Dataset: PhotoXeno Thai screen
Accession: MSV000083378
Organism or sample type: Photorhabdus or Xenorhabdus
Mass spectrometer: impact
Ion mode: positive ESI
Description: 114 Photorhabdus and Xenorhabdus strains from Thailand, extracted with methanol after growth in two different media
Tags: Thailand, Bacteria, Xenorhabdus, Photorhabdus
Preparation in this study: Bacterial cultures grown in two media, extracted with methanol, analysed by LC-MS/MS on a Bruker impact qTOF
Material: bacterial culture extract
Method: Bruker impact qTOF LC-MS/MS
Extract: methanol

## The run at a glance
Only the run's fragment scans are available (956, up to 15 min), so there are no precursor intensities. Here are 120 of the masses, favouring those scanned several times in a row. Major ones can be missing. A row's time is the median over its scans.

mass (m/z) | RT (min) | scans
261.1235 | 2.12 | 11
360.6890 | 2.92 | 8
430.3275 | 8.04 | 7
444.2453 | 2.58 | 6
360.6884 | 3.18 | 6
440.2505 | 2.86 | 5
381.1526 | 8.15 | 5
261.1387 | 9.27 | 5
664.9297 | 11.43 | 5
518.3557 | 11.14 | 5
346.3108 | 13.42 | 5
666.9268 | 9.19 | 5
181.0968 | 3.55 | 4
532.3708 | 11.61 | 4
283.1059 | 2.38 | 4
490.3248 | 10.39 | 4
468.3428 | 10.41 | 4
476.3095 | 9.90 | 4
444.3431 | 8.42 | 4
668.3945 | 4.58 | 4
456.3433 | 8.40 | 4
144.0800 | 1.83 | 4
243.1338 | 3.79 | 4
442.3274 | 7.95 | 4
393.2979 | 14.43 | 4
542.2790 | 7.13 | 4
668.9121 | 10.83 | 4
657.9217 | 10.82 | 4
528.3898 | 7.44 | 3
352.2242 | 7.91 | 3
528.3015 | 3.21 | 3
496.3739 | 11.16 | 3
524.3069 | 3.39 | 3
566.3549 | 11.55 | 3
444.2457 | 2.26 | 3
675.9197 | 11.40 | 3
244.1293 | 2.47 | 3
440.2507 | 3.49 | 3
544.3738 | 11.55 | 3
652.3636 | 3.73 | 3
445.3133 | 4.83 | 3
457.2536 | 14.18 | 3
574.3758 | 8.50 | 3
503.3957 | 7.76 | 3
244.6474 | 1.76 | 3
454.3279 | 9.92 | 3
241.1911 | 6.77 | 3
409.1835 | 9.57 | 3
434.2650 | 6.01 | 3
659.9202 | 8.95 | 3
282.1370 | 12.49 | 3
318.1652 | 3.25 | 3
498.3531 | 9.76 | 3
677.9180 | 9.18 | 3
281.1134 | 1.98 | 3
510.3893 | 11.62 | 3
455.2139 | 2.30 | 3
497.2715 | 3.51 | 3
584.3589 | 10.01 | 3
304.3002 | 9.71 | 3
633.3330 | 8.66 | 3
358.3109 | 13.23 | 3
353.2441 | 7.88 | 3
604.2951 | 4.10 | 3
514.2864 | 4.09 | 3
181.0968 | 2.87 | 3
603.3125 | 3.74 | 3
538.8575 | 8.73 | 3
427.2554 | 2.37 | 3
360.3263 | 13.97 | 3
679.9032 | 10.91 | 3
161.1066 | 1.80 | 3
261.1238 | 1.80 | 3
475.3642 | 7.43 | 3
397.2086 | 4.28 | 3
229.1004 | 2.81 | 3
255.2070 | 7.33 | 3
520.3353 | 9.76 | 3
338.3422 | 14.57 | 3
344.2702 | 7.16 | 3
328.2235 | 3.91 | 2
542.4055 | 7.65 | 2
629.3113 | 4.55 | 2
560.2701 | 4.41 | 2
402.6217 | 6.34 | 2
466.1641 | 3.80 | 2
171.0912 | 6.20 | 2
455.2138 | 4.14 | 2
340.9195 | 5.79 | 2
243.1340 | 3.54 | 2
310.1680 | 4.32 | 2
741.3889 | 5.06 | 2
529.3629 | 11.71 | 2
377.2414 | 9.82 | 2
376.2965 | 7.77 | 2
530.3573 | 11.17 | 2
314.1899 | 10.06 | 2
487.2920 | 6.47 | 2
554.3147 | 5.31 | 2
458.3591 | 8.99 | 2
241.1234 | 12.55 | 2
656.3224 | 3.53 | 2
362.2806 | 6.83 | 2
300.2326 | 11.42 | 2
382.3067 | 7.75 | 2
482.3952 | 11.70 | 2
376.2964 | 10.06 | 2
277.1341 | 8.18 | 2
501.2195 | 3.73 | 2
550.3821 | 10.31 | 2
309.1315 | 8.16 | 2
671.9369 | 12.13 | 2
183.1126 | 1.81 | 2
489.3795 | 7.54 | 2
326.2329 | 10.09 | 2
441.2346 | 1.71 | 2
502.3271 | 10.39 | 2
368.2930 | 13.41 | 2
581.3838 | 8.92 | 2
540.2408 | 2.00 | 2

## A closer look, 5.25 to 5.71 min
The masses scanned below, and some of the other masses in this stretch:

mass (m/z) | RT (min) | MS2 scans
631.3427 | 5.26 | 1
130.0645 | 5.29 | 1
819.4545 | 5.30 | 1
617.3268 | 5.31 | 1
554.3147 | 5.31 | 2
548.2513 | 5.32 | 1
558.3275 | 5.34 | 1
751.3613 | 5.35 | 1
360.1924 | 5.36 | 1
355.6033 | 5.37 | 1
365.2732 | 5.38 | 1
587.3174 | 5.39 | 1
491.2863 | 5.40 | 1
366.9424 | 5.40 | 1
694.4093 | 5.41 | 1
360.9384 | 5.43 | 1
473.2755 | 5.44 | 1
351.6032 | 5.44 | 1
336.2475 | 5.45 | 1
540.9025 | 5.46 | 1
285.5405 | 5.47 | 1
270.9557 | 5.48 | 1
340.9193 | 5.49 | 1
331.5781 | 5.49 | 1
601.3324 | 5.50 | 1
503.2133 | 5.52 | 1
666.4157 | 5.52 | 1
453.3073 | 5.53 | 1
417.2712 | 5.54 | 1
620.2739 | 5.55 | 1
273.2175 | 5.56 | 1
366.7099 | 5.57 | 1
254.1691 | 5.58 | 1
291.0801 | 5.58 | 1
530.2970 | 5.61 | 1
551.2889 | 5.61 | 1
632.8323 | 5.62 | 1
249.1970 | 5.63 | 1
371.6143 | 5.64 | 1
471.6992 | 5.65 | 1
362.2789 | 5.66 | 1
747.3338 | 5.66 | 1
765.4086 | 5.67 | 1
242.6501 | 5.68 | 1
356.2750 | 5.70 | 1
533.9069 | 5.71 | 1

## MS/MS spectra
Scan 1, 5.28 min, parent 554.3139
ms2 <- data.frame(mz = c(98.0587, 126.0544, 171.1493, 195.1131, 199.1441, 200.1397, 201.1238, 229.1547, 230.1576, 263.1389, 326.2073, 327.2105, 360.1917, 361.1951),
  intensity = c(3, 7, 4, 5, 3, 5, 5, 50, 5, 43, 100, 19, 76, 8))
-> Best ion formula, uncertain: C26H44N5O8+. A better scan would help confirm this.

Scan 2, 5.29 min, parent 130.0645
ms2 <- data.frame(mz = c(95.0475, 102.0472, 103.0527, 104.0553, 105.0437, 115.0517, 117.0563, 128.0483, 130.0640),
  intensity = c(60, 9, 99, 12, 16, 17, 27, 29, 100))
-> Mass differences fit HCN to 103.0527. Ion formula C9H8N+; adduct and structure open. Possibly formed in the source.

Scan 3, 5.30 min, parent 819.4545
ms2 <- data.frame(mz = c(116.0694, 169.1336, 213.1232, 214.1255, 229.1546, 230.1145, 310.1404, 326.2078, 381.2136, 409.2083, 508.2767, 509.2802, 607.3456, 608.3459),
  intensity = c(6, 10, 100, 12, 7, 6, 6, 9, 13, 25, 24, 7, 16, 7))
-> Fragments: 229.1546 C11H21N2O3+, 213.1232 C10H17N2O3+, 169.1336 C9H17N2O+. Best ion formula, uncertain: C39H63N8O11+.

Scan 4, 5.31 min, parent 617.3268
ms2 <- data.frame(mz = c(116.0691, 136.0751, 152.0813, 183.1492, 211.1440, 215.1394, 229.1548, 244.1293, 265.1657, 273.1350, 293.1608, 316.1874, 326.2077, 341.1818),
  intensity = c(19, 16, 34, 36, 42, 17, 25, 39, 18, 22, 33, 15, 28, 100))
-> By mass alone: 116.0691 C5H10NO2+. No formula scored well. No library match.

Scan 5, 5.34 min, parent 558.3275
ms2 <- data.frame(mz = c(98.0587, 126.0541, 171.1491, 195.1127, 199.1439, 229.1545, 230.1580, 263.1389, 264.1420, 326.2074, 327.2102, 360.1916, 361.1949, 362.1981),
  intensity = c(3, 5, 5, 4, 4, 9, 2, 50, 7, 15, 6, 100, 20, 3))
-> [M+H]+ of C29H43N5O6; probably CC(C)C(N)C(=O)NC(C(=O)N1CCCC1C(=O)N1CCCC1C(=O)NC(Cc1ccccc1)C(=O)O)C(C)C or a near isomer.

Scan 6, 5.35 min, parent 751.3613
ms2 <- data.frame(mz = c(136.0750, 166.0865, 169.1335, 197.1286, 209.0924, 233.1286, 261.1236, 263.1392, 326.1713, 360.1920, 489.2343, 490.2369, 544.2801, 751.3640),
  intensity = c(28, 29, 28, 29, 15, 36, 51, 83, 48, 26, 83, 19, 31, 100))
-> Peaks explained: 233.1286 C13H17N2O2+, 197.1286 C10H17N2O2+, 169.1335 C9H17N2O+, 136.0750 C8H10NO+. [M+H]+ of C38H50N6O10; probably CC(C)C(NC(=O)C1CCCN1C(=O)C(N)Cc1ccc(O)cc1)C(=O)NC(CCC(=O)O)C(=O)N1CCCC1C(=O)NC(Cc1ccccc1)C(=O)O or a near isomer. Class: Carboxylic acids and derivatives.

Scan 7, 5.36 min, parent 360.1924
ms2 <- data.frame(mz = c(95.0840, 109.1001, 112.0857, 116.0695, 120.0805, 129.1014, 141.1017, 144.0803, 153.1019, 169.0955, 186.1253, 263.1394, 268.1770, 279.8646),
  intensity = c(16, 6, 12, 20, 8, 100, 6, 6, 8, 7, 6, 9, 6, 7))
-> Best ion formula, uncertain: C19H26N3O4+. Possibly formed in the source.

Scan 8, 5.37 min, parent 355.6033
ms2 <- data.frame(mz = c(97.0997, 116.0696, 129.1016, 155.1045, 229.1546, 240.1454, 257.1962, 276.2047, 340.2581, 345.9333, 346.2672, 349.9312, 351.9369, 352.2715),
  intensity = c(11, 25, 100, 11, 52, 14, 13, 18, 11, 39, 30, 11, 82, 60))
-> By mass alone: 116.0696 C5H10NO2+, 97.0997 C7H13+. No formula scored well. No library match.

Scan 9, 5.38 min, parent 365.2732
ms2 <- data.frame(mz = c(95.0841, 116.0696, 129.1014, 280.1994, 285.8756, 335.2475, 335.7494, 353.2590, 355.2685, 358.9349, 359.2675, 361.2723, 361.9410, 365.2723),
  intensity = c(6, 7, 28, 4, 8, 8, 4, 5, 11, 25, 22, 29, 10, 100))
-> By mass alone: 116.0696 C5H10NO2+. No formula scored well. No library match.

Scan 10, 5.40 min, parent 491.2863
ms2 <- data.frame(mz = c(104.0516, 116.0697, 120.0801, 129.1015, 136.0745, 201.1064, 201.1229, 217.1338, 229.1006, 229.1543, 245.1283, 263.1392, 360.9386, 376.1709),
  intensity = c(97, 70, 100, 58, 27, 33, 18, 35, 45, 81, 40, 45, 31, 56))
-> Best ion formula, uncertain: C25H39N4O6+.

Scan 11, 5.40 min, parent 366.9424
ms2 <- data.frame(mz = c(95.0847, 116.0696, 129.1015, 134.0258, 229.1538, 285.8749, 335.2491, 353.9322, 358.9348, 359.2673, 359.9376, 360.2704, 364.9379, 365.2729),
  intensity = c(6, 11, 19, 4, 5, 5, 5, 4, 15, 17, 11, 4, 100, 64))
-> By mass alone: 116.0696 C5H10NO2+, 95.0847 C7H11+. No formula scored well. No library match.

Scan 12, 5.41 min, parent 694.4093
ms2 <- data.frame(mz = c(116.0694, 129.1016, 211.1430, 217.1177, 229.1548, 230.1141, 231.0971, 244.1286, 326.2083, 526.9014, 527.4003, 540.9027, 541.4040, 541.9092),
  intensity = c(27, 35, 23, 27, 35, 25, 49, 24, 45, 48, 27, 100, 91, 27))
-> By mass alone: 116.0694 C5H10NO2+. No formula scored well. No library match.

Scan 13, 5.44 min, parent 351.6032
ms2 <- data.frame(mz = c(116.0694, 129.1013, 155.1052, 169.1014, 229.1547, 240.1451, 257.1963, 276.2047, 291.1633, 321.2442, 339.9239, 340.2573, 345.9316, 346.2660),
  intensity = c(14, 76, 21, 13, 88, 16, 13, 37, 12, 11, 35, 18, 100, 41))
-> By mass alone: 116.0694 C5H10NO2+. No formula scored well. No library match.

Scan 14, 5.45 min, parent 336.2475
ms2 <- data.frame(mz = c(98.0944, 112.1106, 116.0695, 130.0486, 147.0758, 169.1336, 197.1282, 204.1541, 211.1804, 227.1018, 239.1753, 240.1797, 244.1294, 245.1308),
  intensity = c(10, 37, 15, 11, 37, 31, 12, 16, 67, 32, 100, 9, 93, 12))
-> By mass alone: 130.0486 C5H8NO3+, 116.0695 C5H10NO2+, 112.1106 C7H14N+. No formula scored well. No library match.

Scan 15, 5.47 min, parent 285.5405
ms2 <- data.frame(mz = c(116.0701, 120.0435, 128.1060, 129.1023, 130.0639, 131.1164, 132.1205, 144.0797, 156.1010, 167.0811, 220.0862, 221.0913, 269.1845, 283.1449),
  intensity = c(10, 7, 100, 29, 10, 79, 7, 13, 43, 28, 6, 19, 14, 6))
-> No formula scored well. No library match.

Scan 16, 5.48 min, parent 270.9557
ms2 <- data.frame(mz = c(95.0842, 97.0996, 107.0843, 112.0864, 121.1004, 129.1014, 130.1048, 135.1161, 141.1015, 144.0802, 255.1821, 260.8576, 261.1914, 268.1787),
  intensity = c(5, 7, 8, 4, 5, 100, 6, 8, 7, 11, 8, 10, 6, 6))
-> No formula scored well. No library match.

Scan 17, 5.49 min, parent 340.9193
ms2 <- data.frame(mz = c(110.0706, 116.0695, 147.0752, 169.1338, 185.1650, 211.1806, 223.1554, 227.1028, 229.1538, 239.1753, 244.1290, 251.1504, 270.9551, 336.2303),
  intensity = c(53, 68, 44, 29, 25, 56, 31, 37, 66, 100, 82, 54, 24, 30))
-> By mass alone: 116.0695 C5H10NO2+. No formula scored well. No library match.

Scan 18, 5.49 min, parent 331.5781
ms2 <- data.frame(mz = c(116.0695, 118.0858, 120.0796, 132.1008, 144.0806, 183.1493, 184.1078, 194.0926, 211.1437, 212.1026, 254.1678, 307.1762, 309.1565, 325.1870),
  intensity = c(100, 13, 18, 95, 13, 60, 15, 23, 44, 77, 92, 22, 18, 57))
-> By mass alone: 120.0796 C8H10N+, 118.0858 C5H12NO2+, 116.0695 C5H10NO2+. Possible markers: 120.0796 (phenylalanine immonium). No formula scored well. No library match.

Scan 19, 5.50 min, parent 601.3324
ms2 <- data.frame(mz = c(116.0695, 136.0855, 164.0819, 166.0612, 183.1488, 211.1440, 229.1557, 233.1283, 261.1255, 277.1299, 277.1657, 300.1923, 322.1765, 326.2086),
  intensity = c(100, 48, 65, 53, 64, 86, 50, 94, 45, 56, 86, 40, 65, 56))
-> By mass alone: 136.0855 C7H10N3+, 116.0695 C5H10NO2+. No formula scored well. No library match.

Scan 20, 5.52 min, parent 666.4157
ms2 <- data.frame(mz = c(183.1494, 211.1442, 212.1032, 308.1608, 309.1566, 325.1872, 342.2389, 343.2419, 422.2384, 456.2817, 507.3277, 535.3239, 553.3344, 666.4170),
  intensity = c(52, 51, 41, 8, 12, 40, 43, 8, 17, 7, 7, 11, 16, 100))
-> No formula scored well. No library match.

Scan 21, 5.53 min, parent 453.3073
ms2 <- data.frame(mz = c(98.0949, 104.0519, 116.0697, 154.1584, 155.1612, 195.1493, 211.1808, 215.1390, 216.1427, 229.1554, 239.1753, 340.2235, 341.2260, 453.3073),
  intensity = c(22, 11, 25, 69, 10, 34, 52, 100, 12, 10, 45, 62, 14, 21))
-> Assigned product ions: 215.1390 C10H19N2O3+, 154.1584 C10H20N+. Likely formula C23H40N4O5 ([M+H]+, ion C23H41N4O5+).

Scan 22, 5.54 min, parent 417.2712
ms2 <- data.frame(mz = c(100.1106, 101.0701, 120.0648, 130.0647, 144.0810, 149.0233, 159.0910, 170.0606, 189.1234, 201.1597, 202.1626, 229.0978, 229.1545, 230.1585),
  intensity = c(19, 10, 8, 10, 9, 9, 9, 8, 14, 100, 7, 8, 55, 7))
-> Assigned product ions: 229.1545 C11H21N2O3+, 201.1597 C10H21N2O2+. Likely formula C19H36N4O6 ([M+H]+, ion C19H37N4O6+).

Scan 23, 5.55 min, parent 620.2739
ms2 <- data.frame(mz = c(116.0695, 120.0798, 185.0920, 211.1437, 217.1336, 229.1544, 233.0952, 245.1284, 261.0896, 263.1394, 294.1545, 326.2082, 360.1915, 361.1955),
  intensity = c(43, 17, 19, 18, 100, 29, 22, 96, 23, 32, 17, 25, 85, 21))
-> Assigned ions: 229.1544 C11H21N2O3+, 211.1437 C11H19N2O2+, 185.0920 C8H13N2O3+, 116.0695 C5H10NO2+. Likely formula C29H41N5O8S ([M+H]+, ion C29H42N5O8S+). Class: Polypeptides.
Chance of each structure for C29H41N5O8S [M+H]+:
  CSCCC(NC(=O)C(N)CCC(=O)O)C(=O)N1CCCC1C(=O)NC(Cc1ccccc1)C(=O)N1CCCC1C(=O)O (in silico), p=23%
  none of these, p=77%

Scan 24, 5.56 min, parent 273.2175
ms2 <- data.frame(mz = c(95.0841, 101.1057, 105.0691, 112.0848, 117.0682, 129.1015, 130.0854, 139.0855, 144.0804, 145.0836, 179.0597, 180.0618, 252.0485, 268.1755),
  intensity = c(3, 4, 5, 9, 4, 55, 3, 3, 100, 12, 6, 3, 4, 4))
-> Tentative formulas, best first: C14H29N2O3+ 0.42. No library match.

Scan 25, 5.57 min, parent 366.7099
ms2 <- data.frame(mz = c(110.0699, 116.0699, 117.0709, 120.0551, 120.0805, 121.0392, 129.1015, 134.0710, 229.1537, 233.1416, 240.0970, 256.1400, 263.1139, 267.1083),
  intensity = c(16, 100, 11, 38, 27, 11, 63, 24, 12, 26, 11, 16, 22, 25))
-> By mass alone: 120.0805 C8H10N+, 116.0699 C5H10NO2+. Possible markers: 120.0805 (phenylalanine immonium). No formula scored well. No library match.

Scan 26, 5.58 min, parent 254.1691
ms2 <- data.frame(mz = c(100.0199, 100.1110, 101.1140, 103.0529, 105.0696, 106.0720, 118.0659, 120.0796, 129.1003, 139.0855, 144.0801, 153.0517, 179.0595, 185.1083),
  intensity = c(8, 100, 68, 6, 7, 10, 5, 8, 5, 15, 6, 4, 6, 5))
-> By mass alone: 120.0796 C8H10N+, 105.0696 C8H9+, 100.1110 C6H14N+. No formula scored well. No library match.

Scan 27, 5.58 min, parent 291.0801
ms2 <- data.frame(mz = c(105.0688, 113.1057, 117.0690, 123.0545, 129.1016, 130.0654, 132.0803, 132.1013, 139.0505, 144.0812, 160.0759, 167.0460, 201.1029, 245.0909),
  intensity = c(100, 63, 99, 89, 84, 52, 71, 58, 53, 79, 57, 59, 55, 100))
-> By mass alone: 132.0803 C9H10N+, 117.0690 C9H9+, 105.0688 C8H9+. No formula scored well. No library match.

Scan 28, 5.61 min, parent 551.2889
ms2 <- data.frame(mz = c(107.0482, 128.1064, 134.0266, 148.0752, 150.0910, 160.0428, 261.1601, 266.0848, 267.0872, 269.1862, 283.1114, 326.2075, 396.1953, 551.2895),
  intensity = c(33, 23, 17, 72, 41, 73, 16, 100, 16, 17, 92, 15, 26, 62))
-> By mass alone: 150.0910 C9H12NO+. No formula scored well. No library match.

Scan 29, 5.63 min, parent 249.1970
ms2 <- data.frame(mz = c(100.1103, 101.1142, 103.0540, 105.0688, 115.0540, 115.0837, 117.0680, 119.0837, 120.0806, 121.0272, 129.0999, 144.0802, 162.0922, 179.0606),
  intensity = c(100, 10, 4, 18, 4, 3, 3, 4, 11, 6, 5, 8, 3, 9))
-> Fragment formulas: 120.0806 C8H10N+, 119.0837 C9H11+, 105.0688 C8H9+, 100.1103 C6H14N+. Likely formula C15H24N2O ([M+H]+, ion C15H25N2O+).

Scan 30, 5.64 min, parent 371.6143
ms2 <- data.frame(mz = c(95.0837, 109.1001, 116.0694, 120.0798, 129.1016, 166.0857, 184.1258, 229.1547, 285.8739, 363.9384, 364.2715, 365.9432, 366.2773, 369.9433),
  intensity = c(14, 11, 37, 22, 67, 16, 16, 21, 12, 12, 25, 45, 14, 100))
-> By mass alone: 120.0798 C8H10N+, 116.0694 C5H10NO2+, 109.1001 C8H13+. Possible markers: 120.0798 (phenylalanine immonium). No formula scored well. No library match.

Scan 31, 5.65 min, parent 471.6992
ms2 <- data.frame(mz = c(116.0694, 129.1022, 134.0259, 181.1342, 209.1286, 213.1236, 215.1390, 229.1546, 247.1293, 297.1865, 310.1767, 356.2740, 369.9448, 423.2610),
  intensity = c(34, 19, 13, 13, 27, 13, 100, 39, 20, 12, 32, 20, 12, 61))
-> By mass alone: 116.0694 C5H10NO2+. No formula scored well. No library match.

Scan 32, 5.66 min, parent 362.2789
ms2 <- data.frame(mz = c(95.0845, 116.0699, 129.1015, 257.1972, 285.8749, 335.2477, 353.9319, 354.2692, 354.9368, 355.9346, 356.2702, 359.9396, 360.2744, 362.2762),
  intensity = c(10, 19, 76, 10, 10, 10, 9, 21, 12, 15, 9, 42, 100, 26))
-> By mass alone: 116.0699 C5H10NO2+, 95.0845 C7H11+. No formula scored well. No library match.

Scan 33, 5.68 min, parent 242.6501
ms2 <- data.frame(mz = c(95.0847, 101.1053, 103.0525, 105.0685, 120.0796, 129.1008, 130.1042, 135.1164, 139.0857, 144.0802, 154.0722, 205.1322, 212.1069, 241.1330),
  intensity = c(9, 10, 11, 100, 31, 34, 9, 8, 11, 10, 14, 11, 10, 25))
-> No formula scored well. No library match.

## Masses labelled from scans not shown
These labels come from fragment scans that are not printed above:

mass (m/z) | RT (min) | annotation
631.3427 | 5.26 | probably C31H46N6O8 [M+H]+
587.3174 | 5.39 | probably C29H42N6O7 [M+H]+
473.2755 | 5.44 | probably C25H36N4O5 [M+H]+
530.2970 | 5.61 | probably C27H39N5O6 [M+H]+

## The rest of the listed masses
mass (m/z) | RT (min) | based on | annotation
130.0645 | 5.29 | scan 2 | probably C9H8N+
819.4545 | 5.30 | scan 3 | tentatively C39H63N8O11+
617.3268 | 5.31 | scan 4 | not assigned
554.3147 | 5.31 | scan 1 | tentatively C26H44N5O8+
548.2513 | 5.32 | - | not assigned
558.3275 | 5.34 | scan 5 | likely CC(C)C(N)C(=O)NC(C(=O)N1CCCC1C(=O)N1CCCC1C(=O)NC(Cc1ccccc1)C(=O)O)C(C)C or an isomer, C29H43N5O6 [M+H]+
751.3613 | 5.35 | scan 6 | likely CC(C)C(NC(=O)C1CCCN1C(=O)C(N)Cc1ccc(O)cc1)C(=O)NC(CCC(=O)O)C(=O)N1CCCC1C(=O)NC(Cc1ccccc1)C(=O)O or an isomer, C38H50N6O10 [M+H]+
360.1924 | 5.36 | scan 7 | tentatively C19H26N3O4+
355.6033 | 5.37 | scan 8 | not assigned
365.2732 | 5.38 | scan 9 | not assigned
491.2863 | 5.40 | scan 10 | tentatively C25H39N4O6+
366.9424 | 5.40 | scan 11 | not assigned
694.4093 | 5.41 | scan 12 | not assigned
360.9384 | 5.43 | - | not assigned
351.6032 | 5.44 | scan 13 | not assigned
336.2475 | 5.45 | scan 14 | not assigned
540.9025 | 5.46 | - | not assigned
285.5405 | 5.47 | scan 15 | not assigned
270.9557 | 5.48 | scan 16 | not assigned
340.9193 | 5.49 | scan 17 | not assigned
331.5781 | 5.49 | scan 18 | not assigned
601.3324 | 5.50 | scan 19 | not assigned
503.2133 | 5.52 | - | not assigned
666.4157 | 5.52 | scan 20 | not assigned
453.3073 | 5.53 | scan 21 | probably C23H40N4O5 [M+H]+
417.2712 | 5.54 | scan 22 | probably C19H36N4O6 [M+H]+
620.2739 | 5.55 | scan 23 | probably C29H41N5O8S [M+H]+
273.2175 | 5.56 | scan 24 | not assigned
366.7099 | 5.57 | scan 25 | not assigned
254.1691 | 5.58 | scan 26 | not assigned
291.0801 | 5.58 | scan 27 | not assigned
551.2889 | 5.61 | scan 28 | not assigned
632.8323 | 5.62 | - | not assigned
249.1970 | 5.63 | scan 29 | probably C15H24N2O [M+H]+
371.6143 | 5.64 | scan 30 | not assigned
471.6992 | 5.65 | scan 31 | not assigned
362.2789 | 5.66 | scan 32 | not assigned
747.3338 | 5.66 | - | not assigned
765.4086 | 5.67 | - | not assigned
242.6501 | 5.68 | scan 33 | not assigned
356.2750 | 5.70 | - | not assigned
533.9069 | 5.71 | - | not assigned